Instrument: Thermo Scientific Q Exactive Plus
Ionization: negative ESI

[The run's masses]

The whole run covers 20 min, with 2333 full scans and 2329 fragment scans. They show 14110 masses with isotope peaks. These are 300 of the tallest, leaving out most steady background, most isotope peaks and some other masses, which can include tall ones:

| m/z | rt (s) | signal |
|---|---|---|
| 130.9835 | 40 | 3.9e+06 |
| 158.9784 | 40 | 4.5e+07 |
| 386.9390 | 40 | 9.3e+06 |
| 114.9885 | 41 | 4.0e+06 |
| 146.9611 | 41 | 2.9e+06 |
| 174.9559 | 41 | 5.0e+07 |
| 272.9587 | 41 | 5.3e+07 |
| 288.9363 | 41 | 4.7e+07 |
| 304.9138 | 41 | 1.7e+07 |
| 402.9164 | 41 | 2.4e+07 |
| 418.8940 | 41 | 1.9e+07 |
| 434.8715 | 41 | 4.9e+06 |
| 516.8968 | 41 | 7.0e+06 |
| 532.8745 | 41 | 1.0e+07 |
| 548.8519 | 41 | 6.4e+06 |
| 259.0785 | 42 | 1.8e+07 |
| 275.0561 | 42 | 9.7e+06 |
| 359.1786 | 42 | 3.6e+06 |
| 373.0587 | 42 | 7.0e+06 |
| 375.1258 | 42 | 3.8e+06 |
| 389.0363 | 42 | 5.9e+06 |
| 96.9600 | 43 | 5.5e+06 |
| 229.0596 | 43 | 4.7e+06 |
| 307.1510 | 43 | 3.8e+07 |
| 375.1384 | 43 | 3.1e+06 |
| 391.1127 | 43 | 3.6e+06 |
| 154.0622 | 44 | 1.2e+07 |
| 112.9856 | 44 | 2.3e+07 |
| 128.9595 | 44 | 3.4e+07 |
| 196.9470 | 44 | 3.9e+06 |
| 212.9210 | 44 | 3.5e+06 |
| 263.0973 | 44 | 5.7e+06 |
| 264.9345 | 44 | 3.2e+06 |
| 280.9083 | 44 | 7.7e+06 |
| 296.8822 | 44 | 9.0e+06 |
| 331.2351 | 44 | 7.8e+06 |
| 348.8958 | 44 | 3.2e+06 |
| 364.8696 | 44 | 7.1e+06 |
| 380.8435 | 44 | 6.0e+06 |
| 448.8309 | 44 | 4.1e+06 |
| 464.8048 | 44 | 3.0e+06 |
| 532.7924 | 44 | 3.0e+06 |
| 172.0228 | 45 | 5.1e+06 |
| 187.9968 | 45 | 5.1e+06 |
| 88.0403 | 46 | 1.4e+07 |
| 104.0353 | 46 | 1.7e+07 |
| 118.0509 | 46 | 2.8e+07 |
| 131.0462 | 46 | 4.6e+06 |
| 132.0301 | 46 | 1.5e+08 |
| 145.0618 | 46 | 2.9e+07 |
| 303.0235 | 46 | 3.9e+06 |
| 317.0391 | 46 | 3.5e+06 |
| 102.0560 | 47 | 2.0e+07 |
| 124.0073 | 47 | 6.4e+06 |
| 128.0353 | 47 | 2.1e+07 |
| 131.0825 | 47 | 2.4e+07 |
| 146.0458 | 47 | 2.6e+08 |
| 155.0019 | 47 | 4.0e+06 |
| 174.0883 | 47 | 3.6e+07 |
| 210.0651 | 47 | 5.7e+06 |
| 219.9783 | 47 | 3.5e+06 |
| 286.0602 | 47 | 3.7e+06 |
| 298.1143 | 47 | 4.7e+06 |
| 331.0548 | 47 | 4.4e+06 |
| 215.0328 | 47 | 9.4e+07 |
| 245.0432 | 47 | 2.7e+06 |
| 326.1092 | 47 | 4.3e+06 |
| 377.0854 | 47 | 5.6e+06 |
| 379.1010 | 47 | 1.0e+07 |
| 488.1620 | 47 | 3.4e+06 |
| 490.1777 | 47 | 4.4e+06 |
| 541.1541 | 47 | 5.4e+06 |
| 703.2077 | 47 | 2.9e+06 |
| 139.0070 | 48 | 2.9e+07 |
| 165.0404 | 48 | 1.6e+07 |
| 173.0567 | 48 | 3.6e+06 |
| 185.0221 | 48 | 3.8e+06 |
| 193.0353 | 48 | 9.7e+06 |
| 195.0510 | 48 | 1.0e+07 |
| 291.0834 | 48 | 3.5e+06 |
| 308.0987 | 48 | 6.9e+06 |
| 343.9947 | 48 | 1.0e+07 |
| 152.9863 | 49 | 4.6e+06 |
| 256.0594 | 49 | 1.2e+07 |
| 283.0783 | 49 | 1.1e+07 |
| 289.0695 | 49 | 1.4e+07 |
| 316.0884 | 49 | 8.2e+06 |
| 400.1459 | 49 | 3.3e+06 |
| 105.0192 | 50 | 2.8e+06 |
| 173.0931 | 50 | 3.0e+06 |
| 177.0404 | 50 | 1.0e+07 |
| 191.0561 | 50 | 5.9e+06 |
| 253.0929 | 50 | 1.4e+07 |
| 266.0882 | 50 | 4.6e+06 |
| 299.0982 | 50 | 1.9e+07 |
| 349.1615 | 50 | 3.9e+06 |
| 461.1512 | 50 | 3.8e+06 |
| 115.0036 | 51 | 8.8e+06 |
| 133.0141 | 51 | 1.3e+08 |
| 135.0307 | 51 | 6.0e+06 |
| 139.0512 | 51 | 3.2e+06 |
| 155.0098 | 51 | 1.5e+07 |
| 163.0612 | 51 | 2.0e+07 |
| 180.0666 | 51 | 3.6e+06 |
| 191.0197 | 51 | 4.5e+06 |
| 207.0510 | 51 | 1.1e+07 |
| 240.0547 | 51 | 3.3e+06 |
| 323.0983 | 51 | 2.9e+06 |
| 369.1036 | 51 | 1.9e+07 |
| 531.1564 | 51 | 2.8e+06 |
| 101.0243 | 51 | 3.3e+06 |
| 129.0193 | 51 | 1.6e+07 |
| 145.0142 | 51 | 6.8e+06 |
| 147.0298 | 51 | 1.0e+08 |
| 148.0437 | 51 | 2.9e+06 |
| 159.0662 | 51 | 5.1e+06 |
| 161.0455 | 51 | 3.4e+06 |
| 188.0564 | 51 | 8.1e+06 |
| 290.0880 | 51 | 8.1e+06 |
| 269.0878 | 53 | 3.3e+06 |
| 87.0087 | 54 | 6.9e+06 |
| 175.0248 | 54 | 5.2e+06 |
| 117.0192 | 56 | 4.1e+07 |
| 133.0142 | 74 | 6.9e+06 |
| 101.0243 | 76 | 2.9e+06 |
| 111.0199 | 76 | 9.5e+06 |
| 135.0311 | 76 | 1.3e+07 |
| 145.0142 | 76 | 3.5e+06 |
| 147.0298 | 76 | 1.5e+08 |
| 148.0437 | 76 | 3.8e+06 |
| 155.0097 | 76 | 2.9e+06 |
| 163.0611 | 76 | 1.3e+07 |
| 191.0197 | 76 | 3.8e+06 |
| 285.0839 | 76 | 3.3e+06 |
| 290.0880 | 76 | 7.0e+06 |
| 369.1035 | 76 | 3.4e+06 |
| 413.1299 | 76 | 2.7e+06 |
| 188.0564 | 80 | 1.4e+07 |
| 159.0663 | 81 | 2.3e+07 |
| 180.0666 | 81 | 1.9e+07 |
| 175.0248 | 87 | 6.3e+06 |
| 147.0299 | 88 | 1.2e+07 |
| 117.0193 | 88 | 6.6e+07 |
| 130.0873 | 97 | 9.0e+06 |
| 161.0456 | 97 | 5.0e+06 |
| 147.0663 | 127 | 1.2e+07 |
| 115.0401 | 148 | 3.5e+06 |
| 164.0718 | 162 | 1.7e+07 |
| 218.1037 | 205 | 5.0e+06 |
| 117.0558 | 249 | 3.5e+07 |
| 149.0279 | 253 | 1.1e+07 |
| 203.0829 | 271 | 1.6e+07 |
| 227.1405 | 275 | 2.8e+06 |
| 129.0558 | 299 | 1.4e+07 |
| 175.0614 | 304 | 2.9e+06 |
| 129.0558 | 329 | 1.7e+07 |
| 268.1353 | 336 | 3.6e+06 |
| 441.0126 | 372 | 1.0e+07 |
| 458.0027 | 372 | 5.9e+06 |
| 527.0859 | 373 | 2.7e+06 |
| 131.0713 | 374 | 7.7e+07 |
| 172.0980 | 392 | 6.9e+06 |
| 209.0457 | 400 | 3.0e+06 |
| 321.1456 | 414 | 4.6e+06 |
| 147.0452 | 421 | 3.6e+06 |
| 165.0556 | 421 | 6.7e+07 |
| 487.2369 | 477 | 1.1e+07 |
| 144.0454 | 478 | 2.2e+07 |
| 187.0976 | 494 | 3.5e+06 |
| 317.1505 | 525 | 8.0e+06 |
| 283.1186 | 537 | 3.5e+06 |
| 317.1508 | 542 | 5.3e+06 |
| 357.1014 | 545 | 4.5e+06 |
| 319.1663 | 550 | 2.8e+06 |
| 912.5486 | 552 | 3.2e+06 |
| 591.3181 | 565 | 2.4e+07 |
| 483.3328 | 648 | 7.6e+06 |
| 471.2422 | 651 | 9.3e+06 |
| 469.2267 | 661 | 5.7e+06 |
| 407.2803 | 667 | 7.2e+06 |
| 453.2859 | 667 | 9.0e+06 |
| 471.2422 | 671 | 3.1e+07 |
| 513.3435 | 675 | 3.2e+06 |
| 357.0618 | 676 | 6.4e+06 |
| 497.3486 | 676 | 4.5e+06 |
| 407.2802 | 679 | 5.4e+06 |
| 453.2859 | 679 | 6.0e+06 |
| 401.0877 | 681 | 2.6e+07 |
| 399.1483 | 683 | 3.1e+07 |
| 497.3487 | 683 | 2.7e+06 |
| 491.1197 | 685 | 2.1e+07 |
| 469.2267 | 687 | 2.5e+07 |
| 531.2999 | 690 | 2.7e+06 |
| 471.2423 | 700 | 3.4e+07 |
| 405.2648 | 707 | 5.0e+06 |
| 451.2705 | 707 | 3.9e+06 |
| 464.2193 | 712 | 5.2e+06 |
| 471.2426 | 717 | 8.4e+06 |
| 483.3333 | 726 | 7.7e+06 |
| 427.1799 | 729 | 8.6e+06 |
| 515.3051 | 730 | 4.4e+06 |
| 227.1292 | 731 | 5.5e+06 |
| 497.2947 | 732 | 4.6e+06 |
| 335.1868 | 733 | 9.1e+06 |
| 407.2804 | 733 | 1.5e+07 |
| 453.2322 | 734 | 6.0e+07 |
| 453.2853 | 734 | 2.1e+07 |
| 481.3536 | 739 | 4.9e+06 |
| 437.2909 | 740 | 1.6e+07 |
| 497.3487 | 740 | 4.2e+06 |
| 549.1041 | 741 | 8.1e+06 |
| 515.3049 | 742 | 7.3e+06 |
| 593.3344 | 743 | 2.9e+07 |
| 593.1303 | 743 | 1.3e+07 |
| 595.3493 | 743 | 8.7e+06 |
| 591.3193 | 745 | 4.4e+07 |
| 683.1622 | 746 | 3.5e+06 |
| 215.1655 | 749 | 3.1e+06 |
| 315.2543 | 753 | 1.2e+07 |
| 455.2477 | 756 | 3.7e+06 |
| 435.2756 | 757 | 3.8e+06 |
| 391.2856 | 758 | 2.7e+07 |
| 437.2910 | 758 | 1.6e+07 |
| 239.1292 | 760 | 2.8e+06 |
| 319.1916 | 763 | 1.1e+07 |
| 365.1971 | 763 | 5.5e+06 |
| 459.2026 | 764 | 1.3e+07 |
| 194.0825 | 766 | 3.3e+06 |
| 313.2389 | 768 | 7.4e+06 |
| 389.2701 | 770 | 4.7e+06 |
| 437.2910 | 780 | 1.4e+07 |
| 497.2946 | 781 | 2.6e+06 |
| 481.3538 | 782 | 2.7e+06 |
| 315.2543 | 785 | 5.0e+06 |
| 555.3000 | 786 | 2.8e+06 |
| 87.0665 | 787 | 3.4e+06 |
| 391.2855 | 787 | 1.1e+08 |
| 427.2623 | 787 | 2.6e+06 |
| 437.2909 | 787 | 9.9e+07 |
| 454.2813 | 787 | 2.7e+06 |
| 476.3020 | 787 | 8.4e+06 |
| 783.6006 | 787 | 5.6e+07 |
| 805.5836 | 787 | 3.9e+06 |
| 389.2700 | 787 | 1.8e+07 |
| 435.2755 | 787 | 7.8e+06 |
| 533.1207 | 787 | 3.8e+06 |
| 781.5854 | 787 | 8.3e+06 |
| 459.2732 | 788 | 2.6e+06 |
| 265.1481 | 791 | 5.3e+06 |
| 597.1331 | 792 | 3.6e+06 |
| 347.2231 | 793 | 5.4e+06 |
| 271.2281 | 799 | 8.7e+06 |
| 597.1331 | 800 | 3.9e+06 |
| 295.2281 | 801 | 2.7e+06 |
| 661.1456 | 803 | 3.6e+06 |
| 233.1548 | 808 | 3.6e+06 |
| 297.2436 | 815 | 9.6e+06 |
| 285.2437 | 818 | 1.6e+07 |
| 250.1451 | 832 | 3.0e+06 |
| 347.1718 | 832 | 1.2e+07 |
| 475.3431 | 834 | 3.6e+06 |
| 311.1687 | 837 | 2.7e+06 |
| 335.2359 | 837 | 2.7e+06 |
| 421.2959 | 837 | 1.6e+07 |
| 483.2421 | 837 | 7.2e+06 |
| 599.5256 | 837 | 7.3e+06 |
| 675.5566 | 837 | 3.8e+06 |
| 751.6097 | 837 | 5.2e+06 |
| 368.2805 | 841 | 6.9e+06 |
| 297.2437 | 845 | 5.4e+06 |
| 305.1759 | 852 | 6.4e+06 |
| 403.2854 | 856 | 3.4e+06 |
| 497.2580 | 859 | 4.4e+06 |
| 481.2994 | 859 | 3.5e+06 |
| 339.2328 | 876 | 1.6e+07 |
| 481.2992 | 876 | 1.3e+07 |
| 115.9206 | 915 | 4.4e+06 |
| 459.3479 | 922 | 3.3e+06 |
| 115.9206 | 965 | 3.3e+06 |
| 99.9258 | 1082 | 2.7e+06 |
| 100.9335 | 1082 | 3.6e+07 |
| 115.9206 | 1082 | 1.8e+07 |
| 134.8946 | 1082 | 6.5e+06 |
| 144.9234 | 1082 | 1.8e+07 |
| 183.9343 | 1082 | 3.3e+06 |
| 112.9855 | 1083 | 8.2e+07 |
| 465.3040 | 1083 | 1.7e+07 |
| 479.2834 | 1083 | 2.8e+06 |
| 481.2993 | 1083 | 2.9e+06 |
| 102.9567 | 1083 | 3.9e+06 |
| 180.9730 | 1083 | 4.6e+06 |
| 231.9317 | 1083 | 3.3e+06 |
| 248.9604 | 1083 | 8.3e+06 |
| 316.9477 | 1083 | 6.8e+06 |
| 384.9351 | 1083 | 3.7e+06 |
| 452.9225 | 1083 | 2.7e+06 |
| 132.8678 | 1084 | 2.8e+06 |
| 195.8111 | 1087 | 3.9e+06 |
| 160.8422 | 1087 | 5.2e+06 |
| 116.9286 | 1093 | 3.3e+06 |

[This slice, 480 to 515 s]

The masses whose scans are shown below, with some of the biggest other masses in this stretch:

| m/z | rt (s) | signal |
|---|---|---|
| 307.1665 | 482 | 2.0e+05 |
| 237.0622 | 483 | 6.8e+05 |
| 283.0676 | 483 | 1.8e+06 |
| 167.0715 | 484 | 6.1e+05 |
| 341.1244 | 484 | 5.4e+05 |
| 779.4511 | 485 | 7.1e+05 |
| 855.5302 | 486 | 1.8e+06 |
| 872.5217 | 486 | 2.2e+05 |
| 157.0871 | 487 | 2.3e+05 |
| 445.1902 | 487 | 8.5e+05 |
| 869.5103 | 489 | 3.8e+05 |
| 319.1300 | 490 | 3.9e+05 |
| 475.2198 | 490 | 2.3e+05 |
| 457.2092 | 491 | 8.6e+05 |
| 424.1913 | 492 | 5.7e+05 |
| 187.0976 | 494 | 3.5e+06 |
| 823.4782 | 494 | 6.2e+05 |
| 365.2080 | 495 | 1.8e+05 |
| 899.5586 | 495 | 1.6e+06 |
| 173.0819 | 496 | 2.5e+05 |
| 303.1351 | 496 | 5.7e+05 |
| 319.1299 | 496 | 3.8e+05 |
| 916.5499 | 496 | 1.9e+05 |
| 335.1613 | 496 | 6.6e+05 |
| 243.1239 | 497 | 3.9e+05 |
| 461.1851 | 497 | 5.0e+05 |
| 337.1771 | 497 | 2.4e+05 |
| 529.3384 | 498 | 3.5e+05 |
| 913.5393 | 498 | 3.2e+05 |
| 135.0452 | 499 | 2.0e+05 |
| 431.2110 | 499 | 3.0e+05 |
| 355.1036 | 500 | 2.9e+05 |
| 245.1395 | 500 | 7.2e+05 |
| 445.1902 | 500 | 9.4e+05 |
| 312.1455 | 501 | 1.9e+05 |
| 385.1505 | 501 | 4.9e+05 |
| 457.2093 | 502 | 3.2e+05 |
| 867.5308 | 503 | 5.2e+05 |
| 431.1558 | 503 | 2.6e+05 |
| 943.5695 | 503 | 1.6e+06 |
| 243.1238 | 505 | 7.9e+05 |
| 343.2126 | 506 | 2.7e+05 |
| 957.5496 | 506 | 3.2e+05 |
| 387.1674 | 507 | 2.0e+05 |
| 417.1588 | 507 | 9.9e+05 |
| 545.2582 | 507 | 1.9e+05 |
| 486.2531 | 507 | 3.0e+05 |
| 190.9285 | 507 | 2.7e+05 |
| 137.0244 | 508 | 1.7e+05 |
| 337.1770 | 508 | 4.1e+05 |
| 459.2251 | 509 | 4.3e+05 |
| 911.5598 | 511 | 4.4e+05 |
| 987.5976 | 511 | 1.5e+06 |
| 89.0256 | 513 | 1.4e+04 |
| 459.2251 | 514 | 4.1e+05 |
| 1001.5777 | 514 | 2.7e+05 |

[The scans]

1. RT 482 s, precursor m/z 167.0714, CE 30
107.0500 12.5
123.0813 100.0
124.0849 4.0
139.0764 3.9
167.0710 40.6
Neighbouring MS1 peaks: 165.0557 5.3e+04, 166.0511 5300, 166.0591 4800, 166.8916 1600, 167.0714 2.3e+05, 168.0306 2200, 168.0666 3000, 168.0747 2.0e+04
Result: Composition C9H11O3-; not identified further.
Peak assignments: 167.0710 precursor; 123.0813 C8H11O- (loss of CO2); 107.0500 C7H7O- (loss of C2H4O2)

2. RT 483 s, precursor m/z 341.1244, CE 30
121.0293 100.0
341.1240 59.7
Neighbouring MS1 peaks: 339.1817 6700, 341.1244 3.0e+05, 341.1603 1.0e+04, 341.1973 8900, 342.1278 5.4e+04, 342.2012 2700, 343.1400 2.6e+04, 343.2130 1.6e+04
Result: Ion C16H21O8-, likely [M-H]- of C16H22O8; structure open. Likely class: Benzene and substituted derivatives.
Peak assignments: 341.1240 precursor; 121.0293 C7H5O2-
Candidates for C16H22O8 [M-H]-, with the chance of each: O=C(O)c1ccc(C(=O)OCCOCCOCCOCCO)cc1 (in silico): 0.15; bis[2-(2-hydroxyethoxy)ethyl] benzene-1,4-dicarboxylate, O=C(OCCOCCO)c1ccc(C(=O)OCCOCCO)cc1: 0.05; O=C(O)c1cccc(C(=O)OCCOCCOCCOCCO)c1 (in silico): 0.03; something else: 0.77

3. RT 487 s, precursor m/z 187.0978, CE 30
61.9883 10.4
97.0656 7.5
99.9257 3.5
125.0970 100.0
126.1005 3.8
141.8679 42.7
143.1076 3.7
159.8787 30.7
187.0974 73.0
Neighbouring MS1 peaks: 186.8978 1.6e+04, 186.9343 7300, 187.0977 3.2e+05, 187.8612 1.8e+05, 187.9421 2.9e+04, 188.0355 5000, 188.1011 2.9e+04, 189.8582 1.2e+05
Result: Composition C9H15O4-; not identified further.
Peak assignments: 187.0974 precursor; 125.0970 C8H13O- (loss of CH2O3); 97.0656 C6H9O- (loss of C3H6O3)

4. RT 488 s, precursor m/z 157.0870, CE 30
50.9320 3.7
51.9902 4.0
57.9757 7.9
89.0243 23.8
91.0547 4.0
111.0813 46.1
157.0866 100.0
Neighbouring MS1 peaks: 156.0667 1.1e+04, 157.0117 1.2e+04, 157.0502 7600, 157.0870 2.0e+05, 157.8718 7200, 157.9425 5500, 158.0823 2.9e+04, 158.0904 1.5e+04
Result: Composition C8H13O3-; not identified further.
Peak assignments: 157.0866 precursor; 111.0813 C7H11O- (loss of CH2O2); 91.0547 C7H7-; 89.0243 C3H5O3- (loss of C5H8)

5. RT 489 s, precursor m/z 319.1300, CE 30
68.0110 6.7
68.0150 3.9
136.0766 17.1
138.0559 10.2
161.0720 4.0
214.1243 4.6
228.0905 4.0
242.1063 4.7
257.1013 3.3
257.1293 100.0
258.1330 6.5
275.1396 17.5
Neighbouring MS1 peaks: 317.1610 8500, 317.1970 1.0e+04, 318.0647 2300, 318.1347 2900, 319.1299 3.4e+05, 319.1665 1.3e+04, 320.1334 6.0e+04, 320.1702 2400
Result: Ion C16H19N2O5-, likely [M-H]- of C16H20N2O5; structure open.
Peak assignments: 275.1396 C15H19N2O3- (loss of CO2); 257.1293 C15H17N2O2- (loss of CH2O3); 214.1243 C14H16NO-; 161.0720 C9H9N2O-; 138.0559 C7H8NO2-; 136.0766 C8H10NO-

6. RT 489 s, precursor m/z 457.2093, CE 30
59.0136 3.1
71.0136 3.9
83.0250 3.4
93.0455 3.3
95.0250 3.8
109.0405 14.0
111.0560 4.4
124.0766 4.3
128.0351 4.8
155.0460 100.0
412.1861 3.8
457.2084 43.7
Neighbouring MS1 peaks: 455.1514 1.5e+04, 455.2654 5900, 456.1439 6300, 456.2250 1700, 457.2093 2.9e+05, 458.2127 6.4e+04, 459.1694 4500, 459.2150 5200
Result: Tentative composition C23H29N4O6-.
Peak assignments: 457.2084 precursor; 155.0460 C6H7N2O3-; 128.0351 C5H6NO3-; 124.0766 C7H10NO-; 111.0560 C5H7N2O-; 109.0405 C5H5N2O-

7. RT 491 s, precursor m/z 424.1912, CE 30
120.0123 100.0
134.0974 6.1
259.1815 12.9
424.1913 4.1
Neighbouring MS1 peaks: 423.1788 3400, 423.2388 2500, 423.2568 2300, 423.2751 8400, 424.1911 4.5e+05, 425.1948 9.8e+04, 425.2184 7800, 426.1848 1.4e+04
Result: Ion C20H30N3O5S-, likely [M-H]- of C20H31N3O5S; structure open. Likely class: Carboxylic acids and derivatives.
Peak assignments: 424.1913 precursor; 259.1815 C16H23N2O-; 134.0974 C9H12N-; 120.0123 C3H6NO2S-

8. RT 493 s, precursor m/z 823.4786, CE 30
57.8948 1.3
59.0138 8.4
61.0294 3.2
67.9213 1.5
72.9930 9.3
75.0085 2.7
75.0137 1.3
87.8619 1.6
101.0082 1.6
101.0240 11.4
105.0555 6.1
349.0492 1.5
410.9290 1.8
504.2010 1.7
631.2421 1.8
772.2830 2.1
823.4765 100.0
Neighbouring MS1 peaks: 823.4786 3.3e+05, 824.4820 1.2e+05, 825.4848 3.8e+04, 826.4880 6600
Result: No confident match or formula.

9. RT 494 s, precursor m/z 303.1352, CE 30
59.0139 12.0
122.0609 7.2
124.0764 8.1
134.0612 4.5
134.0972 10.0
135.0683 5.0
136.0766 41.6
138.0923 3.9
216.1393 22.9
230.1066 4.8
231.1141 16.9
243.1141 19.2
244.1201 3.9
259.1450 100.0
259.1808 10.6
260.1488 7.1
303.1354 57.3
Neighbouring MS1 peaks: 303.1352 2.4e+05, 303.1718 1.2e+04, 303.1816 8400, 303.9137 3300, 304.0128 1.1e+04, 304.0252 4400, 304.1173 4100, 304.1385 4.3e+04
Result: Composition C16H19N2O4-; not identified further.
Peak assignments: 303.1354 precursor; 259.1450 C15H19N2O2- (loss of CO2); 243.1141 C14H15N2O2- (loss of C2H4O2); 231.1141 C13H15N2O2- (loss of C3H4O2); 216.1393 C14H18NO- (loss of C2HNO3); 136.0766 C8H10NO-; 134.0972 C9H12N-; 134.0612 C8H8NO-; 124.0764 C7H10NO-; 122.0609 C7H8NO-; 59.0139 C2H3O2-

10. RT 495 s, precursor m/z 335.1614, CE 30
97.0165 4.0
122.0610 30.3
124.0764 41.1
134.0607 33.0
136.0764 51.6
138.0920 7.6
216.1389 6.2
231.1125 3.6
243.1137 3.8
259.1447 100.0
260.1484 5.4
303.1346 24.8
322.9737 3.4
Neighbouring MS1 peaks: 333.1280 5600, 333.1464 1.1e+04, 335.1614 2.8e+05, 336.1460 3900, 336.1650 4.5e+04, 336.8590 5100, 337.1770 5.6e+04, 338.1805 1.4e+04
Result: Ion C17H23N2O5-, likely [M-H]- of C17H24N2O5; structure open.
Peak assignments: 303.1346 C16H19N2O4- (loss of CH4O); 259.1447 C15H19N2O2- (loss of C2H4O3); 216.1389 C14H18NO-; 138.0920 C8H12NO-; 136.0764 C8H10NO-; 134.0607 C8H8NO-; 124.0764 C7H10NO-; 122.0610 C7H8NO-

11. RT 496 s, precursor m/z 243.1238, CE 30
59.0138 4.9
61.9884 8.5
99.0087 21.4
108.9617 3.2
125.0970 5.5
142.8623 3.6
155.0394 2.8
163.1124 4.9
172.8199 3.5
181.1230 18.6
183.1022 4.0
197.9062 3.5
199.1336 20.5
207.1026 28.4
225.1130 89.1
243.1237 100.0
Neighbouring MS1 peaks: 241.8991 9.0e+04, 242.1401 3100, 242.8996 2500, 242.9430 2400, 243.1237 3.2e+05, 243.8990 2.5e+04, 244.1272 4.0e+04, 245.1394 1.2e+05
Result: C12H20O5, seen as [M-H]-. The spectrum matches 4-Oxododecanedioic acid, O=C(O)CCCCCCCC(=O)CCC(=O)O (MSI level 2). Lipid shorthand: FA 12:2;O3. Belongs to Organic acids and derivatives > Keto acids and derivatives.
Peak assignments: 243.1237 precursor; 225.1130 C12H17O4- (loss of H2O); 207.1026 C12H15O3- (loss of 2 H2O); 199.1336 C11H19O3- (loss of CO2); 183.1022 C10H15O3- (loss of C2H4O2); 181.1230 C11H17O2- (loss of CH2O3); 163.1124 C11H15O- (loss of CH4O4); 125.0970 C8H13O-; 99.0087 C4H3O3- from *C(=O)CCC(=O)O; 59.0138 C2H3O2- acetate or sugar cross-ring ion

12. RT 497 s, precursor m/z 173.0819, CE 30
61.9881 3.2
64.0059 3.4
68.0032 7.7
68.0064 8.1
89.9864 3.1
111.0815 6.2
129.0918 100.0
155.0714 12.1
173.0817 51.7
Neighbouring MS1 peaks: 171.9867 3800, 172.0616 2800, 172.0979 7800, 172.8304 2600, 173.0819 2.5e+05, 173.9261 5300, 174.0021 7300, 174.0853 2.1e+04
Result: Tentative composition C8H13O4-. This spectrum alone may not be enough to confirm it.
Peak assignments: 173.0817 precursor; 155.0714 C8H11O3- (loss of H2O); 129.0918 C7H13O2- (loss of CO2); 111.0815 C7H11O- (loss of CH2O3)
Candidates for C8H14O4 [M-H]-, with the chance of each: Suberic acid, O=C(O)CCCCCCC(=O)O: 0.28; something else: 0.72

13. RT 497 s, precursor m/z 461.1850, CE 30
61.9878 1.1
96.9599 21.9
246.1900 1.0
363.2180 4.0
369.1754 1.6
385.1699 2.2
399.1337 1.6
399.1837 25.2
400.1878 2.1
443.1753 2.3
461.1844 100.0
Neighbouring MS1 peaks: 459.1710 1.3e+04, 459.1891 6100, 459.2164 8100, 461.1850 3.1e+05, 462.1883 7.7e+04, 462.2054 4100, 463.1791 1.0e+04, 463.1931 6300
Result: Ion C21H33O9S-, likely [M-H]- of C21H34O9S; structure open. Likely class: Steroids and steroid derivatives.
Peak assignments: 461.1844 precursor; 443.1753 C21H31O8S- (loss of H2O); 399.1837 C20H31O6S- (loss of CH2O3); 385.1699 C19H29O6S- (loss of C2H4O3); 363.2180 C21H31O5- (loss of H2O4S); 96.9599 HO4S-

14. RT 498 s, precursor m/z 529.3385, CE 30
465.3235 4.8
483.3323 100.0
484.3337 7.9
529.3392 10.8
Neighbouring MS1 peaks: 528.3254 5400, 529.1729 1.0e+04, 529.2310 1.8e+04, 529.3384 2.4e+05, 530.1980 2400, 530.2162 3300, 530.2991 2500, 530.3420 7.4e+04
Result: Composition C28H49O9-; not identified further. Likely class: Steroids and steroid derivatives.
Peak assignments: 529.3392 precursor; 483.3323 C27H47O7- (loss of CH2O2)

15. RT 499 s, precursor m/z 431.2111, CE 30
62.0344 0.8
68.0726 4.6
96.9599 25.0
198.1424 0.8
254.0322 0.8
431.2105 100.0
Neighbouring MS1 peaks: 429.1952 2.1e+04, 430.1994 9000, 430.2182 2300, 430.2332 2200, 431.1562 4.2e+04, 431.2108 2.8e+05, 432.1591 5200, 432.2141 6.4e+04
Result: Tentative composition C21H35O7S-.
Peak assignments: 431.2105 precursor; 96.9599 HO4S-

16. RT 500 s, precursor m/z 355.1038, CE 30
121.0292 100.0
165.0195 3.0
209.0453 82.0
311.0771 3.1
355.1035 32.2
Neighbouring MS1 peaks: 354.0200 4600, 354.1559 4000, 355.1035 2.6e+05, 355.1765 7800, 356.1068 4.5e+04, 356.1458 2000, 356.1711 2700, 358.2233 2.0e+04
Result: Ion C16H19O9-, likely [M-H]- of C16H20O9; structure open. Likely class: Benzene and substituted derivatives.
Peak assignments: 355.1035 precursor; 209.0453 C10H9O5-; 121.0292 C7H5O2-
Candidates for C16H20O9 [M-H]-, with the chance of each: O=C(O)COCCOCCOC(=O)c1ccc(C(=O)OCCO)cc1 (in silico): 0.14; something else: 0.86

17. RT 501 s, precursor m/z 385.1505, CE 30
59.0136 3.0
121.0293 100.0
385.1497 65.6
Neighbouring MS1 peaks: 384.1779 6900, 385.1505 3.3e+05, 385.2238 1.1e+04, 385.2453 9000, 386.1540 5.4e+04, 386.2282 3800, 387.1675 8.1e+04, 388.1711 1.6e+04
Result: Ion C18H25O9-, likely [M-H]- of C18H26O9; structure open. Likely class: Benzene and substituted derivatives.
Peak assignments: 385.1497 precursor; 121.0293 C7H5O2-
Candidates for C18H26O9 [M-H]-, with the chance of each: O=C(O)c1ccc(C(=O)OCCOCCOCCOCCOCCO)cc1 (in silico): 0.11; O=C(O)c1ccccc1C(=O)OCCOCCOCCOCCOCCO (in silico): 0.07; O=C(OCCOCCO)c1ccccc1C(=O)OCCOCCOCCO: 0.03; something else: 0.79

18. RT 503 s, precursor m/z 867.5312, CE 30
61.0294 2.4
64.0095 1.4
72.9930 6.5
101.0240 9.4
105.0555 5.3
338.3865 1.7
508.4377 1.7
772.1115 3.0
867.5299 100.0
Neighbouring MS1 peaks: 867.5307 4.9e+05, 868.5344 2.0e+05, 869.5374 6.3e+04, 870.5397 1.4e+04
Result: Unknown.

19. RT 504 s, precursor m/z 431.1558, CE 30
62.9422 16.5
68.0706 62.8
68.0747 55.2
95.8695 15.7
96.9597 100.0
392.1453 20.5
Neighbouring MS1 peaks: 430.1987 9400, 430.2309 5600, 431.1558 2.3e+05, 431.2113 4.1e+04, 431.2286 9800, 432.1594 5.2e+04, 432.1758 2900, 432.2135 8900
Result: Composition C19H27O11-; not identified further. This ion alone may not settle the call.

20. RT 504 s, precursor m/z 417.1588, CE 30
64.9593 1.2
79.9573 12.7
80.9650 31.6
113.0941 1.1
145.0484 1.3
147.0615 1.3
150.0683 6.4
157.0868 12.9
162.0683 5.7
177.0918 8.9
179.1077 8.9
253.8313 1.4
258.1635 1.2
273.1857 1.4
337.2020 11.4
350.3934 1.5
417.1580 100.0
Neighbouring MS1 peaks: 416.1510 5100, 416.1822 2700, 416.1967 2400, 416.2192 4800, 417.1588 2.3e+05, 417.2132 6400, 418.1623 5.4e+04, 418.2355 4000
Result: Ion C19H29O8S-, likely [M-H]- of C19H30O8S; structure open.
Peak assignments: 417.1580 precursor; 337.2020 C19H29O5- (loss of SO3); 273.1857 C18H25O2-; 179.1077 C11H15O2-; 177.0918 C11H13O2-; 162.0683 C10H10O2-•; 157.0868 C8H13O3-; 150.0683 C9H10O2-•; 80.9650 HO3S-

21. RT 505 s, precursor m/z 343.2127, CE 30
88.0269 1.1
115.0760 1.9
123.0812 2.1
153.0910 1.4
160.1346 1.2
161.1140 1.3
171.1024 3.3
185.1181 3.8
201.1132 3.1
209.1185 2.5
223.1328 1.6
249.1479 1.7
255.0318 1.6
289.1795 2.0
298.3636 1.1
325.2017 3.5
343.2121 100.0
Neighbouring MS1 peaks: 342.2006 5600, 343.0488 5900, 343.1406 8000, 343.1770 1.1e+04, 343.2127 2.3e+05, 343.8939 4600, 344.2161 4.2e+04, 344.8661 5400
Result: Composition C18H31O6-; not identified further.
Peak assignments: 343.2121 precursor; 325.2017 C18H29O5- (loss of H2O); 223.1328 C13H19O3-; 209.1185 C12H17O3-; 201.1132 C10H17O4-; 185.1181 C10H17O3-; 171.1024 C9H15O3-; 153.0910 C9H13O2-; 123.0812 C8H11O-; 115.0760 C6H11O2-

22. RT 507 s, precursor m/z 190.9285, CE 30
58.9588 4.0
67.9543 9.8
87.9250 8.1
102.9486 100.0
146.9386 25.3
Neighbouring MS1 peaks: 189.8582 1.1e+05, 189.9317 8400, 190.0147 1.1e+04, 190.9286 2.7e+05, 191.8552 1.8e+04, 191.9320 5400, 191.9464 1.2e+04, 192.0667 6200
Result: Reads as inorganic or metal-containing ion.

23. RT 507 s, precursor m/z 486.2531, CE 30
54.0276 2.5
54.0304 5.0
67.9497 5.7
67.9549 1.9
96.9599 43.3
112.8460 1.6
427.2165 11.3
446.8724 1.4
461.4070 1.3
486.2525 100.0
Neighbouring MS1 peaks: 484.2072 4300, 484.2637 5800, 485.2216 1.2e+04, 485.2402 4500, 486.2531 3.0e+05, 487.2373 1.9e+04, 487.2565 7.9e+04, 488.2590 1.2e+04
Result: Tentative formulas, best first: C24H40NO7S-, score 0.42.

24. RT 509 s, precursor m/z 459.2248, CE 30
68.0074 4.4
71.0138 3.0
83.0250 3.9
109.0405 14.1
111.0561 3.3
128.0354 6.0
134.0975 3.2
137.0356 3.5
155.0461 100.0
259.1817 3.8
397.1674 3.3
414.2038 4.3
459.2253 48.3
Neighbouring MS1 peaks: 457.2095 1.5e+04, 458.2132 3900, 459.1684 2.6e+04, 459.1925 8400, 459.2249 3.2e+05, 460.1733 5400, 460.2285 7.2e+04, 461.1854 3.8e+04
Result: Tentative composition C23H31N4O6-.
Peak assignments: 459.2253 precursor; 414.2038 C22H28N3O5- (loss of CH3NO); 155.0461 C6H7N2O3-; 128.0354 C5H6NO3-; 109.0405 C5H5N2O-

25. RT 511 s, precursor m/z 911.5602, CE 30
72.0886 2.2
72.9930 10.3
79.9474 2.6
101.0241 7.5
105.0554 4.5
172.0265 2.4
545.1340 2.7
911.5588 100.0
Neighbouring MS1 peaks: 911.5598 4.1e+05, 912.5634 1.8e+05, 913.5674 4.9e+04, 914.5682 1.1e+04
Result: Not annotated.

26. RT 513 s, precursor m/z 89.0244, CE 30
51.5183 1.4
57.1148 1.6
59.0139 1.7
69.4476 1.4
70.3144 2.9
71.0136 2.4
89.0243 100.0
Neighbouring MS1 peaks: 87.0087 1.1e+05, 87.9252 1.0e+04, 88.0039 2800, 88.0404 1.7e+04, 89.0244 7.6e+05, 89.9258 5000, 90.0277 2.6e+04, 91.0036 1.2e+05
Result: Composition C3H5O3-; not identified further.

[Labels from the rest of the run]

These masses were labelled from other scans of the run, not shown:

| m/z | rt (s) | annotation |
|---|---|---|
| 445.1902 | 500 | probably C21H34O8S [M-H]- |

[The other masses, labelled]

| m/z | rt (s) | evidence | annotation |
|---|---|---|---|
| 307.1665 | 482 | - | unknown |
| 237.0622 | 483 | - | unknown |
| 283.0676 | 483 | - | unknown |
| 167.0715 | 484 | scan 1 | C9H11O3- |
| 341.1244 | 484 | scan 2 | probably C16H22O8 [M-H]- |
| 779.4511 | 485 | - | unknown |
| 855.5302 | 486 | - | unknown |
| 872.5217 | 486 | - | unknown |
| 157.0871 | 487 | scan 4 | C8H13O3- |
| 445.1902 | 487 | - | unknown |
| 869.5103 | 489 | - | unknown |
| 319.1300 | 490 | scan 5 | probably C16H20N2O5 [M-H]- |
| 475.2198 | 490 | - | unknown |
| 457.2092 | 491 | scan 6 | tentatively C23H29N4O6- |
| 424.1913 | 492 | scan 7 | probably C20H31N3O5S [M-H]- |
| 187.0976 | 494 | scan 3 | C9H15O4- |
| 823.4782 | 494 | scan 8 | unknown |
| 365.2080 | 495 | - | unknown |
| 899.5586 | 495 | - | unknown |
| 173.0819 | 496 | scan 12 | tentatively C8H13O4- |
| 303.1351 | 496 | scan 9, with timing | C16H19N2O4-, probably an in-source fragment of the molecule that gives 335.1613 (C17H24N2O5) |
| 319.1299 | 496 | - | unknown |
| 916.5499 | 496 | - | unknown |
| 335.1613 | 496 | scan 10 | probably C17H24N2O5 [M-H]- |
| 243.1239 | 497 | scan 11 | putatively 4-Oxododecanedioic acid, C12H20O5 [M-H]- |
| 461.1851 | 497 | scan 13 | probably C21H34O9S [M-H]- |
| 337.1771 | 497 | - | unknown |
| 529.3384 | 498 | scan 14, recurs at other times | C28H49O9- (perhaps background, or a peak's tail) |
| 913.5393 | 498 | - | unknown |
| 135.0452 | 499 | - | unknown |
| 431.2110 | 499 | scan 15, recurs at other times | tentatively C21H35O7S- (perhaps background, or a peak's tail) |
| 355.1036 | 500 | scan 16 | probably C16H20O9 [M-H]- |
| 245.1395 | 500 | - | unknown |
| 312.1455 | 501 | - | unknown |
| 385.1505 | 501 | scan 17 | probably C18H26O9 [M-H]- |
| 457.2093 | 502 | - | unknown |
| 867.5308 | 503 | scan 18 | unknown |
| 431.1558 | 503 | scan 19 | probably C19H27O11- |
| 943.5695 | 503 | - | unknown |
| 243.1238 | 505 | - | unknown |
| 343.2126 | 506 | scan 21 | C18H31O6- |
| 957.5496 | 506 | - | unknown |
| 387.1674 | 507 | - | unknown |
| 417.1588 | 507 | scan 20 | probably C19H30O8S [M-H]- |
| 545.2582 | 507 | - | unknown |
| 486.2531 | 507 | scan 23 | unknown |
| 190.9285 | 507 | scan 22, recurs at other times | probably an inorganic or metal-containing ion (perhaps background, or a peak's tail) |
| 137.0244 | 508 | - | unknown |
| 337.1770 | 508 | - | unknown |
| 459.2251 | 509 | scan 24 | tentatively C23H31N4O6- |
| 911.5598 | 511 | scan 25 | unknown |
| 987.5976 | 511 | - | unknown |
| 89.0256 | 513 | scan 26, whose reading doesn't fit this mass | unknown |
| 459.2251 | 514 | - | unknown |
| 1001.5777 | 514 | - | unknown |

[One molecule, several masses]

- At 496 s, 2 masses probably come from one molecule, C17H24N2O5: 335.1613 [M-H]- and 303.1351 fragment.